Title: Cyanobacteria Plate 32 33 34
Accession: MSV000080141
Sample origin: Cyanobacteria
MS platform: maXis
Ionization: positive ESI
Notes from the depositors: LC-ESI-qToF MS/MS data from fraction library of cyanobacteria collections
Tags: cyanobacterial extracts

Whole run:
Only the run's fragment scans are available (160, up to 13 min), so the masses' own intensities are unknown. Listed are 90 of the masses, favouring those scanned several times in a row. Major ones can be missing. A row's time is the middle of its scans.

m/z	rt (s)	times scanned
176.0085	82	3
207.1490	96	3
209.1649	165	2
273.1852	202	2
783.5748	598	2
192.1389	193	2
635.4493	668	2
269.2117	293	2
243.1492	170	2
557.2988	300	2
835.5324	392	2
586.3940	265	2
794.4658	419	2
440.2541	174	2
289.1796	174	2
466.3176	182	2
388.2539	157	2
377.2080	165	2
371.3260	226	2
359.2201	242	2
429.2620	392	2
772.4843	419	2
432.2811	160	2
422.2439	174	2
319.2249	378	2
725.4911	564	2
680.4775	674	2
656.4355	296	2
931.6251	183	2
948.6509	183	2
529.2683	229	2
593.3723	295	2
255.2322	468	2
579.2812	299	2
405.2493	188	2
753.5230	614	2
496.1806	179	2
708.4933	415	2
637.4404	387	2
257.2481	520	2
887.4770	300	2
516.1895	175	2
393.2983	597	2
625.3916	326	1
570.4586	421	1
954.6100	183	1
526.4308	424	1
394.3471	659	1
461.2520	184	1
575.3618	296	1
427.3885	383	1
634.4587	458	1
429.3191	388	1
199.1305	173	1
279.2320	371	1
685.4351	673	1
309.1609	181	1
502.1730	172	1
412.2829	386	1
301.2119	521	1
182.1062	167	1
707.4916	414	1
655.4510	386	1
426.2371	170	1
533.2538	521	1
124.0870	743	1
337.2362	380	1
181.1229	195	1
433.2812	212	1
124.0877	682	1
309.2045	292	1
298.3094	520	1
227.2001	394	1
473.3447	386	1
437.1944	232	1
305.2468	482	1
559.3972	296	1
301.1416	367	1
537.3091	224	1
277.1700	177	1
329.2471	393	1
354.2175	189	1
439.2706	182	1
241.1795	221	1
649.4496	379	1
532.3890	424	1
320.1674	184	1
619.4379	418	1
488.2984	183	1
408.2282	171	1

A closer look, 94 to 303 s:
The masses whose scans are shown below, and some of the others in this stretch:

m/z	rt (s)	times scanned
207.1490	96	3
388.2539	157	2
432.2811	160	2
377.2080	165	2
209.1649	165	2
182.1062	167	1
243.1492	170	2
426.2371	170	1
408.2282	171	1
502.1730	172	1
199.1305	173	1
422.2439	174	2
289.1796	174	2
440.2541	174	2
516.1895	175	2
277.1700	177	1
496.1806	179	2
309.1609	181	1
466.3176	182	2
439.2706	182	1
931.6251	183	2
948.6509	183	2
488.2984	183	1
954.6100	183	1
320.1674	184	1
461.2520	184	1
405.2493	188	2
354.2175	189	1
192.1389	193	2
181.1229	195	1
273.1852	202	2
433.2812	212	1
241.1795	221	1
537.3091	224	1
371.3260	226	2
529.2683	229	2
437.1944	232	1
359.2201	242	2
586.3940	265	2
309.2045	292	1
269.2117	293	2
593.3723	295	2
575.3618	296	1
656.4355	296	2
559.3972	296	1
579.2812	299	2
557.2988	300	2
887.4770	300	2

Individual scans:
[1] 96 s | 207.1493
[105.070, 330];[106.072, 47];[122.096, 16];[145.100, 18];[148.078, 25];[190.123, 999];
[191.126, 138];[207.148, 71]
Peaks explained: 190.123 C12H16NO+, 105.070 C8H9+. Tentatively 4-amino-N-(2-phenylethyl)butanamide, NCCCC(=O)NCCc1ccccc1 (C12H18N2O, [M+H]+).
Structure candidates for C12H18N2O [M+H]+, most likely first: 4-amino-N-(2-phenylethyl)butanamide, NCCCC(=O)NCCc1ccccc1: 0.68; none of these: 0.32

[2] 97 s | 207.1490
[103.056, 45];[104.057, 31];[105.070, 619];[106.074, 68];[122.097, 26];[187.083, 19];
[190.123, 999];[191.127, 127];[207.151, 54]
Fragments: 190.123 C12H16NO+, 105.070 C8H9+. Tentatively 4-amino-N-(2-phenylethyl)butanamide, NCCCC(=O)NCCc1ccccc1 (C12H18N2O, [M+H]+).
Structure candidates for C12H18N2O [M+H]+, most likely first: 4-amino-N-(2-phenylethyl)butanamide, NCCCC(=O)NCCc1ccccc1: 0.68; none of these: 0.32

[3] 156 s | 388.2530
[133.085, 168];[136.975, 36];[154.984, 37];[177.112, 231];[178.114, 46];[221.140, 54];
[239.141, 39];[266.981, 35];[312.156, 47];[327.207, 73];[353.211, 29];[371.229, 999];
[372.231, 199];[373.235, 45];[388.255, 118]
Fragment formulas: 371.229 C16H35O9+, 177.112 C8H17O4+, 133.085 C6H13O3+. Likely Octaethylene glycol, OCCOCCOCCOCCOCCOCCOCCOCCO (C16H34O9, [M+NH4]+). Likely class: Organooxygen compounds.
Structure candidates for C16H34O9 [M+NH4]+, most likely first: Octaethylene glycol, OCCOCCOCCOCCOCCOCCOCCOCCO: 0.88; none of these: 0.12

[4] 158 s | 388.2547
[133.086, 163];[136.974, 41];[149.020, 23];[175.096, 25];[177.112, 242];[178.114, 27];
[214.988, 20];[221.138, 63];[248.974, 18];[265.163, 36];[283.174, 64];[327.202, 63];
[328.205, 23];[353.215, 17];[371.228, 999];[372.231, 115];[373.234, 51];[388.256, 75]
Peaks explained: 371.228 C16H35O9+, 283.174 C12H27O7+, 177.112 C8H17O4+, 133.086 C6H13O3+. Likely Octaethylene glycol, OCCOCCOCCOCCOCCOCCOCCOCCO (C16H34O9, [M+NH4]+). Likely class: Organooxygen compounds.
Structure candidates for C16H34O9 [M+NH4]+, most likely first: Octaethylene glycol, OCCOCCOCCOCCOCCOCCOCCOCCO: 0.88; none of these: 0.12

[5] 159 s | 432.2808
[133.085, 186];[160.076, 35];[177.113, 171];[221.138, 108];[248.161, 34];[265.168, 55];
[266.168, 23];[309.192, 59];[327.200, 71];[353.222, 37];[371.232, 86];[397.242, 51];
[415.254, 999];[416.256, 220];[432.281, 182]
Fragment formulas: 415.254 C18H39O10+, 397.242 C18H37O9+, 327.200 C14H31O8+, 221.138 C10H21O5+, 177.113 C8H17O4+, 133.085 C6H13O3+. Likely Nonaethylene glycol, OCCOCCOCCOCCOCCOCCOCCOCCOCCO (C18H38O10, [M+NH4]+). Likely class: Organooxygen compounds.
Structure candidates for C18H38O10 [M+NH4]+, most likely first: Nonaethylene glycol, OCCOCCOCCOCCOCCOCCOCCOCCOCCO: 0.85; none of these: 0.15

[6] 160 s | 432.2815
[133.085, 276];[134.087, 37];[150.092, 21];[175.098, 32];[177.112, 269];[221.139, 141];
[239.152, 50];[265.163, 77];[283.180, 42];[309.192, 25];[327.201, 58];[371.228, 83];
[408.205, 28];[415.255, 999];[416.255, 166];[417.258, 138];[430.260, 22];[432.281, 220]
Fragment formulas: 415.255 C18H39O10+, 177.112 C8H17O4+, 133.085 C6H13O3+. Likely Nonaethylene glycol, OCCOCCOCCOCCOCCOCCOCCOCCOCCO (C18H38O10, [M+NH4]+). Likely class: Organooxygen compounds.
Structure candidates for C18H38O10 [M+NH4]+, most likely first: Nonaethylene glycol, OCCOCCOCCOCCOCCOCCOCCOCCOCCO: 0.85; none of these: 0.15

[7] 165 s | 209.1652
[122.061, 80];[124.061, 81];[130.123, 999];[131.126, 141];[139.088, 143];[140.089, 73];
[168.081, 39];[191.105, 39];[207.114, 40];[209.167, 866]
Candidate ion formulas, none certain: C12H21N2O+, score 0.36. Low-mass fragments fit 130.123 C7H16NO+, 122.061 C7H8NO+.

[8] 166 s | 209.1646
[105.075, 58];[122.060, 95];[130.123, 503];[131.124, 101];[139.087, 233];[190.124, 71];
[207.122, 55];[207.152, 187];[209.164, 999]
Assigned ions: 139.087 C7H11N2O+, 130.123 C7H16NO+, 122.060 C7H8NO+. Ion C12H21N2O+, likely [M+H]+ of C12H20N2O; structure open.

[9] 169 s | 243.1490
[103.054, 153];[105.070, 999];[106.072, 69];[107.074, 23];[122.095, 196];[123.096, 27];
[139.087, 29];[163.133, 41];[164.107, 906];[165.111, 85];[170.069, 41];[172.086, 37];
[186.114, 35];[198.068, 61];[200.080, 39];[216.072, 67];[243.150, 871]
Assigned product ions: 164.107 C10H14NO+, 105.070 C8H9+, 103.054 C8H7+. Ion C15H19N2O+, likely [M+H]+ of C15H18N2O; structure open.

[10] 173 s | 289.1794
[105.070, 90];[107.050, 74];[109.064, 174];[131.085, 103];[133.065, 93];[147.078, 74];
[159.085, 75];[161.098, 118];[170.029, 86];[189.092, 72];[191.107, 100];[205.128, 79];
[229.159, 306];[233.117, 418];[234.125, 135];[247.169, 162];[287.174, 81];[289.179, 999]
Fragment formulas: 233.117 C14H17O3+, 229.159 C16H21O+. Ion C18H25O3+, likely [M+H]+ of C18H24O3; structure open.
Structure candidates for C18H24O3 [M+H]+, most likely first: CC(=O)c1cc(CC=C(C)C)c2c(c1)CC(C(C)(C)O)O2: 0.14; CC(=O)c1cc(CC=C(C)C)c2c(c1)CC(O)C(C)(C)O2 (in silico): 0.14; [4-hydroxy-2,6-bis(3-methylbut-2-enyl)phenyl] acetate, CC(=O)Oc1c(CC=C(C)C)cc(O)cc1CC=C(C)C: 0.03; none of these: 0.69

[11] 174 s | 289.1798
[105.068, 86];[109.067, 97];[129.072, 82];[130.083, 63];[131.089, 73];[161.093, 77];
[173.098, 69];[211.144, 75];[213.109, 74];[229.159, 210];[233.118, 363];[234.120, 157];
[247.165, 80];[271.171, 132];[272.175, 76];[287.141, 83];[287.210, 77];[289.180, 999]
Fragments: 233.118 C14H17O3+, 229.159 C16H21O+. Ion formula C18H25O3+; adduct and structure open.

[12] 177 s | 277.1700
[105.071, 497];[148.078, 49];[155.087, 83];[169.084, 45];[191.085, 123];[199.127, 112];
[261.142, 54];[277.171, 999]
Fragment formulas: 191.085 C15H11+, 105.071 C8H9+. Ion formula probably C19H21N2+.

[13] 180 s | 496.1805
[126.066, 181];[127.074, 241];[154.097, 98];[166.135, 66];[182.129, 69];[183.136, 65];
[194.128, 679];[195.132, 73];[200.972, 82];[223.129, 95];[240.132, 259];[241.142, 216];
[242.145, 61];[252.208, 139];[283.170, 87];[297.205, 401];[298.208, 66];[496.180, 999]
Ion formula probably C23H35BrN3O4+. Another ion of the same compound would help confirm this.

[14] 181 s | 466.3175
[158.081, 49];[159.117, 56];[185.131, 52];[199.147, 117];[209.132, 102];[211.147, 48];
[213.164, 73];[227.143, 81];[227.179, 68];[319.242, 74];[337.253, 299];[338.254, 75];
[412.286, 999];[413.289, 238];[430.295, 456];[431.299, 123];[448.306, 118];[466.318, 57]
Neutral losses: H4O2 (two waters) to 430.295. glycocholic acid, C26H43NO6, [M+H]+, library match (level 2). SMILES C12CC(O)C3(C)C(C(C)CCC(=O)NCC(=O)O)CCC3C1C(O)CC1CC(O)CCC12C. Compound class: Steroids and steroid derivatives.

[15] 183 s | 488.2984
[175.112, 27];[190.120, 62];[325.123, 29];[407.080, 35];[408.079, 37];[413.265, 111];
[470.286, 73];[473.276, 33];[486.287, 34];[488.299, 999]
Comes out with scan 14, and the two masses fit one molecule, C26H43NO6, as [M+H]+ there and [M+Na]+ here. The ion is then C26H43NNaO6+.
Structure candidates for C26H43NO6 [M+Na]+, most likely first: glycohyocholic acid, CC(CCC(=O)NCC(=O)O)C1CCC2C3C(O)C(O)C4CC(O)CCC4(C)C3CCC12C: 0.27; CC(CCC(=O)NCC(=O)O)C1CCC2C3(O)CCC4CC(O)CCC4(C)C3CC(O)C12C: 0.08; CC(CCC(=O)NCC(=O)O)C1CCC2C3CC(O)C4CC(O)CCC4(C)C3CC(O)C12C: 0.06; CC(CCC(=O)NCC(=O)O)C1CCC2C3CC(O)C4(O)CC(O)CCC4(C)C3CCC12C: 0.06; glycocholic acid, CC(CCC(=O)NCC(=O)O)C1CCC2C3C(O)CC4CC(O)CCC4(C)C3CC(O)C12C: 0.05; none of these: 0.48

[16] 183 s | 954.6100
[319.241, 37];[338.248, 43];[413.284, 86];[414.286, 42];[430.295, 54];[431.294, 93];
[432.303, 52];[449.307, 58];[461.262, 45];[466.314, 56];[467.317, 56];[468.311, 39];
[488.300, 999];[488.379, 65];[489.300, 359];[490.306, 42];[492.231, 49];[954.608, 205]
Ion formula C52H86N2NaO12+; adduct and structure open. The selected precursor is its M+1 isotope peak.

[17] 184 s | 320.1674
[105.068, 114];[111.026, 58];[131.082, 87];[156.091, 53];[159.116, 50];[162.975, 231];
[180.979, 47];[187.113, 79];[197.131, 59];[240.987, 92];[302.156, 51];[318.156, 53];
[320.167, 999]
Ion formula probably C18H26NO2S+. This scan alone may not settle the call.

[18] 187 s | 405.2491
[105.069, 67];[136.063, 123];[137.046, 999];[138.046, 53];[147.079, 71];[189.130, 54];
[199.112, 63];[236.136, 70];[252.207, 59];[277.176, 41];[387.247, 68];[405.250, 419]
Ion C21H33N4O4+, likely [M+H]+ of C21H32N4O4; structure open. This scan alone may not settle the call.

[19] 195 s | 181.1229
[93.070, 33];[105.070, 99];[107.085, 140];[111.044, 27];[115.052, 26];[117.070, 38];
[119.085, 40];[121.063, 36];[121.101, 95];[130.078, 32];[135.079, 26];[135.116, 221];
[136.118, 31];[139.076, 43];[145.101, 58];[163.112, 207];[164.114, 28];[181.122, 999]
Assigned ions: 163.112 C11H15O+, 135.116 C10H15+, 107.085 C8H11+. Likely Dihydroactinidiolide, CC1(C)CCCC2(C)OC(=O)C=C12 (C11H16O2, [M+H]+). Likely class: Benzofurans.
Structure candidates for C11H16O2 [M+H]+, most likely first: Dihydroactinidiolide, CC1(C)CCCC2(C)OC(=O)C=C12: 0.80; none of these: 0.20

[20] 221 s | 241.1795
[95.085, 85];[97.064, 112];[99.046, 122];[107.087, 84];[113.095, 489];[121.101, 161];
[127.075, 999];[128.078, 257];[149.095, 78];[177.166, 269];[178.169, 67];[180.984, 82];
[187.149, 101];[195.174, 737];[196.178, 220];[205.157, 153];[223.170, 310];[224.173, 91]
Assigned product ions: 195.174 C13H23O+, 127.075 C7H11O2+. Ion C14H25O3+, likely [M+H]+ of C14H24O3; structure open.

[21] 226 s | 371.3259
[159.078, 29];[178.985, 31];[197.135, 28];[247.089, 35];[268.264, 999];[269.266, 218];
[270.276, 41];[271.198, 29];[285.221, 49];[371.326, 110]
Ion formula probably C21H43N2O3+. This scan alone may not settle the call.

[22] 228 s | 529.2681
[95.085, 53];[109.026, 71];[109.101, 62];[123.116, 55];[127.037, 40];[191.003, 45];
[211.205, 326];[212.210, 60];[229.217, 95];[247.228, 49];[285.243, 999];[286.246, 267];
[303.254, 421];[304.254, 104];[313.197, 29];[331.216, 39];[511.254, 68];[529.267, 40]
Fragments: 303.254 C17H35O4+, 285.243 C17H33O3+, 211.205 C14H27O+. Tentatively the lipid SQMG 14:0 (C23H44O11S, [M+H]+).

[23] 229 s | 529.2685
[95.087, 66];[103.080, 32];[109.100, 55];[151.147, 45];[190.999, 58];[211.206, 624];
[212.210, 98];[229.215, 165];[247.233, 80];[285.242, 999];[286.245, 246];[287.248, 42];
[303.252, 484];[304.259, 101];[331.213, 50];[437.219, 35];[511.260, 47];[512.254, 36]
Fragments: 285.242 C17H33O3+, 211.206 C14H27O+. Tentatively the lipid SQMG 14:0 (C23H44O11S, [M+H]+).

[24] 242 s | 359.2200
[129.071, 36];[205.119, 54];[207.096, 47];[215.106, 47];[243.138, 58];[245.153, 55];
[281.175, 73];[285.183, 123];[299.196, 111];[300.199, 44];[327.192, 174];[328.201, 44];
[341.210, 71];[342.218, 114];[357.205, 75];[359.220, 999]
Ion formula probably C22H31O4+. This scan alone may not settle the call.

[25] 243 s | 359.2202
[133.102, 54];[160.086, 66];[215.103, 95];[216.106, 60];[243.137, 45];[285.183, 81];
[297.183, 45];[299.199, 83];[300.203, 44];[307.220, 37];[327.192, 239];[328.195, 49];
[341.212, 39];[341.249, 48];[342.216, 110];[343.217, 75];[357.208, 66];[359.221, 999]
Ion formula probably C22H31O4+. This scan alone may not settle the call.

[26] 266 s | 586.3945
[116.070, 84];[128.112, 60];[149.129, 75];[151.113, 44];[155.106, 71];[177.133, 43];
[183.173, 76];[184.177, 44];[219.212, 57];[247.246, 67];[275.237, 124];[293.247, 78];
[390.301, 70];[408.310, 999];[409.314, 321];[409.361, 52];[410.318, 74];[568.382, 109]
Losses from the precursor: H2O to 568.382. Low-mass fragments fit 116.070 C5H10NO2+.

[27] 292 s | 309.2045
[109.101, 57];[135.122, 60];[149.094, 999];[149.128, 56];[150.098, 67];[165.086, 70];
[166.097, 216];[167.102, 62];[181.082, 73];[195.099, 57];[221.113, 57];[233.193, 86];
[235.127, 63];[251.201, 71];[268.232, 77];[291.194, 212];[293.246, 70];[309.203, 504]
Candidate ion formulas, none certain: C14H25N6O2+, score 0.45. Losses from the precursor: H2O to 291.194. Low-mass fragments fit 149.128 C6H17N2O2+, 109.101 C8H13+.

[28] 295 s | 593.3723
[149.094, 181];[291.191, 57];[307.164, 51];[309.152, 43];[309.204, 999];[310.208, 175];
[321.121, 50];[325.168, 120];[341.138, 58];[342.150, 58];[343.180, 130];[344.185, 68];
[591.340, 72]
Unassigned.

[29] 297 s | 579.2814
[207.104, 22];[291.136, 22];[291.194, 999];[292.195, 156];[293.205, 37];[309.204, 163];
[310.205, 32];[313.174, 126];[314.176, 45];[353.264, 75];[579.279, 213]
Tentatively the lipid SQMG 16:0 (C25H48O11S, [M+Na]+). This scan alone may not settle the call.

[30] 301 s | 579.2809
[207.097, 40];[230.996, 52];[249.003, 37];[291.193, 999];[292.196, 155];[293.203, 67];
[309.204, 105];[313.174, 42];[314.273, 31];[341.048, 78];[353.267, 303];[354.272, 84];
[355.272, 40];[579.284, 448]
Tentatively the lipid SQMG 16:0 (C25H48O11S, [M+Na]+). This scan alone may not settle the call.

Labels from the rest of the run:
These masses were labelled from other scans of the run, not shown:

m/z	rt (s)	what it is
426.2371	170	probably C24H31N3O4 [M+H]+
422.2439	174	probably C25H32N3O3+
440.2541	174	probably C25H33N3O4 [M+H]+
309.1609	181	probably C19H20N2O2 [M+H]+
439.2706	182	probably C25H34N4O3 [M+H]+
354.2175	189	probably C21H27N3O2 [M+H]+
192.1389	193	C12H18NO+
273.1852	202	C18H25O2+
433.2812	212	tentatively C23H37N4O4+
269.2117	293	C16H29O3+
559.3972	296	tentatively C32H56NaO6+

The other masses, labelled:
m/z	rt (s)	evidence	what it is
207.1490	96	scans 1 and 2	tentatively 4-amino-N-(2-phenylethyl)butanamide, C12H18N2O [M+H]+
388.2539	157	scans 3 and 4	likely Octaethylene glycol, C16H34O9 [M+NH4]+, usually a lab contaminant
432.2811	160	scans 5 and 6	likely Nonaethylene glycol, C18H38O10 [M+NH4]+, usually a lab contaminant
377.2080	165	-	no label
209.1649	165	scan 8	probably C12H20N2O [M+H]+
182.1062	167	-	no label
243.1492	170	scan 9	probably C15H18N2O [M+H]+
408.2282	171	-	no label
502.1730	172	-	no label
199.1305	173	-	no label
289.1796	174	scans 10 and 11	probably C18H24O3 [M+H]+
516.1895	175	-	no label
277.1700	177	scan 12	tentatively C19H21N2+
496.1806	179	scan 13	tentatively C23H35BrN3O4+
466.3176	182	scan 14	putatively glycocholic acid, C26H43NO6 [M+H]+
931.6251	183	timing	probably [2M+H]+ of the molecule that gives 466.3176 (putatively glycocholic acid)
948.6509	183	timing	probably [2M+NH4]+ of the molecule that gives 466.3176 (putatively glycocholic acid)
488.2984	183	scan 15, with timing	probably [M+Na]+ of the molecule that gives 466.3176 (putatively glycocholic acid)
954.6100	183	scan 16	perhaps an isotope peak of C52H86N2NaO12+
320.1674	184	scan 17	tentatively C18H26NO2S+
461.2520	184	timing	probably [M+Na]+ of the molecule that gives 439.2706 (C25H34N4O3)
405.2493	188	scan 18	probably C21H32N4O4 [M+H]+
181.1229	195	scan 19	likely Dihydroactinidiolide, C11H16O2 [M+H]+
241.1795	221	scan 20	probably C14H24O3 [M+H]+
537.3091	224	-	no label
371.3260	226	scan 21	tentatively C21H43N2O3+
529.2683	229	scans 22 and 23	tentatively SQMG 14:0, C23H44O11S [M+H]+
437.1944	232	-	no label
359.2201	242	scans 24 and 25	tentatively C22H31O4+
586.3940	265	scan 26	no label
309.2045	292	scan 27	no label
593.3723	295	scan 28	no label
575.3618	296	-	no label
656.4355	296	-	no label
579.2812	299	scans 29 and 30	tentatively SQMG 16:0, C25H48O11S [M+Na]+
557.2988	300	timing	probably [M+H]+ of the molecule that gives 579.2812 (tentatively SQMG 16:0)
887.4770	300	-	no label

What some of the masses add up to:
- At 182 s, 4 masses probably come from one molecule, putatively glycocholic acid (C26H43NO6): 466.3176 [M+H]+, 488.2984 [M+Na]+, 931.6251 [2M+H]+ and 948.6509 [2M+NH4]+.
- At 182 s, 2 masses probably come from one molecule, C25H34N4O3: 439.2706 [M+H]+ and 461.2520 [M+Na]+.
- At 299 s, 2 masses probably come from one molecule, tentatively SQMG 16:0 (C25H48O11S): 579.2812 [M+Na]+ and 557.2988 [M+H]+.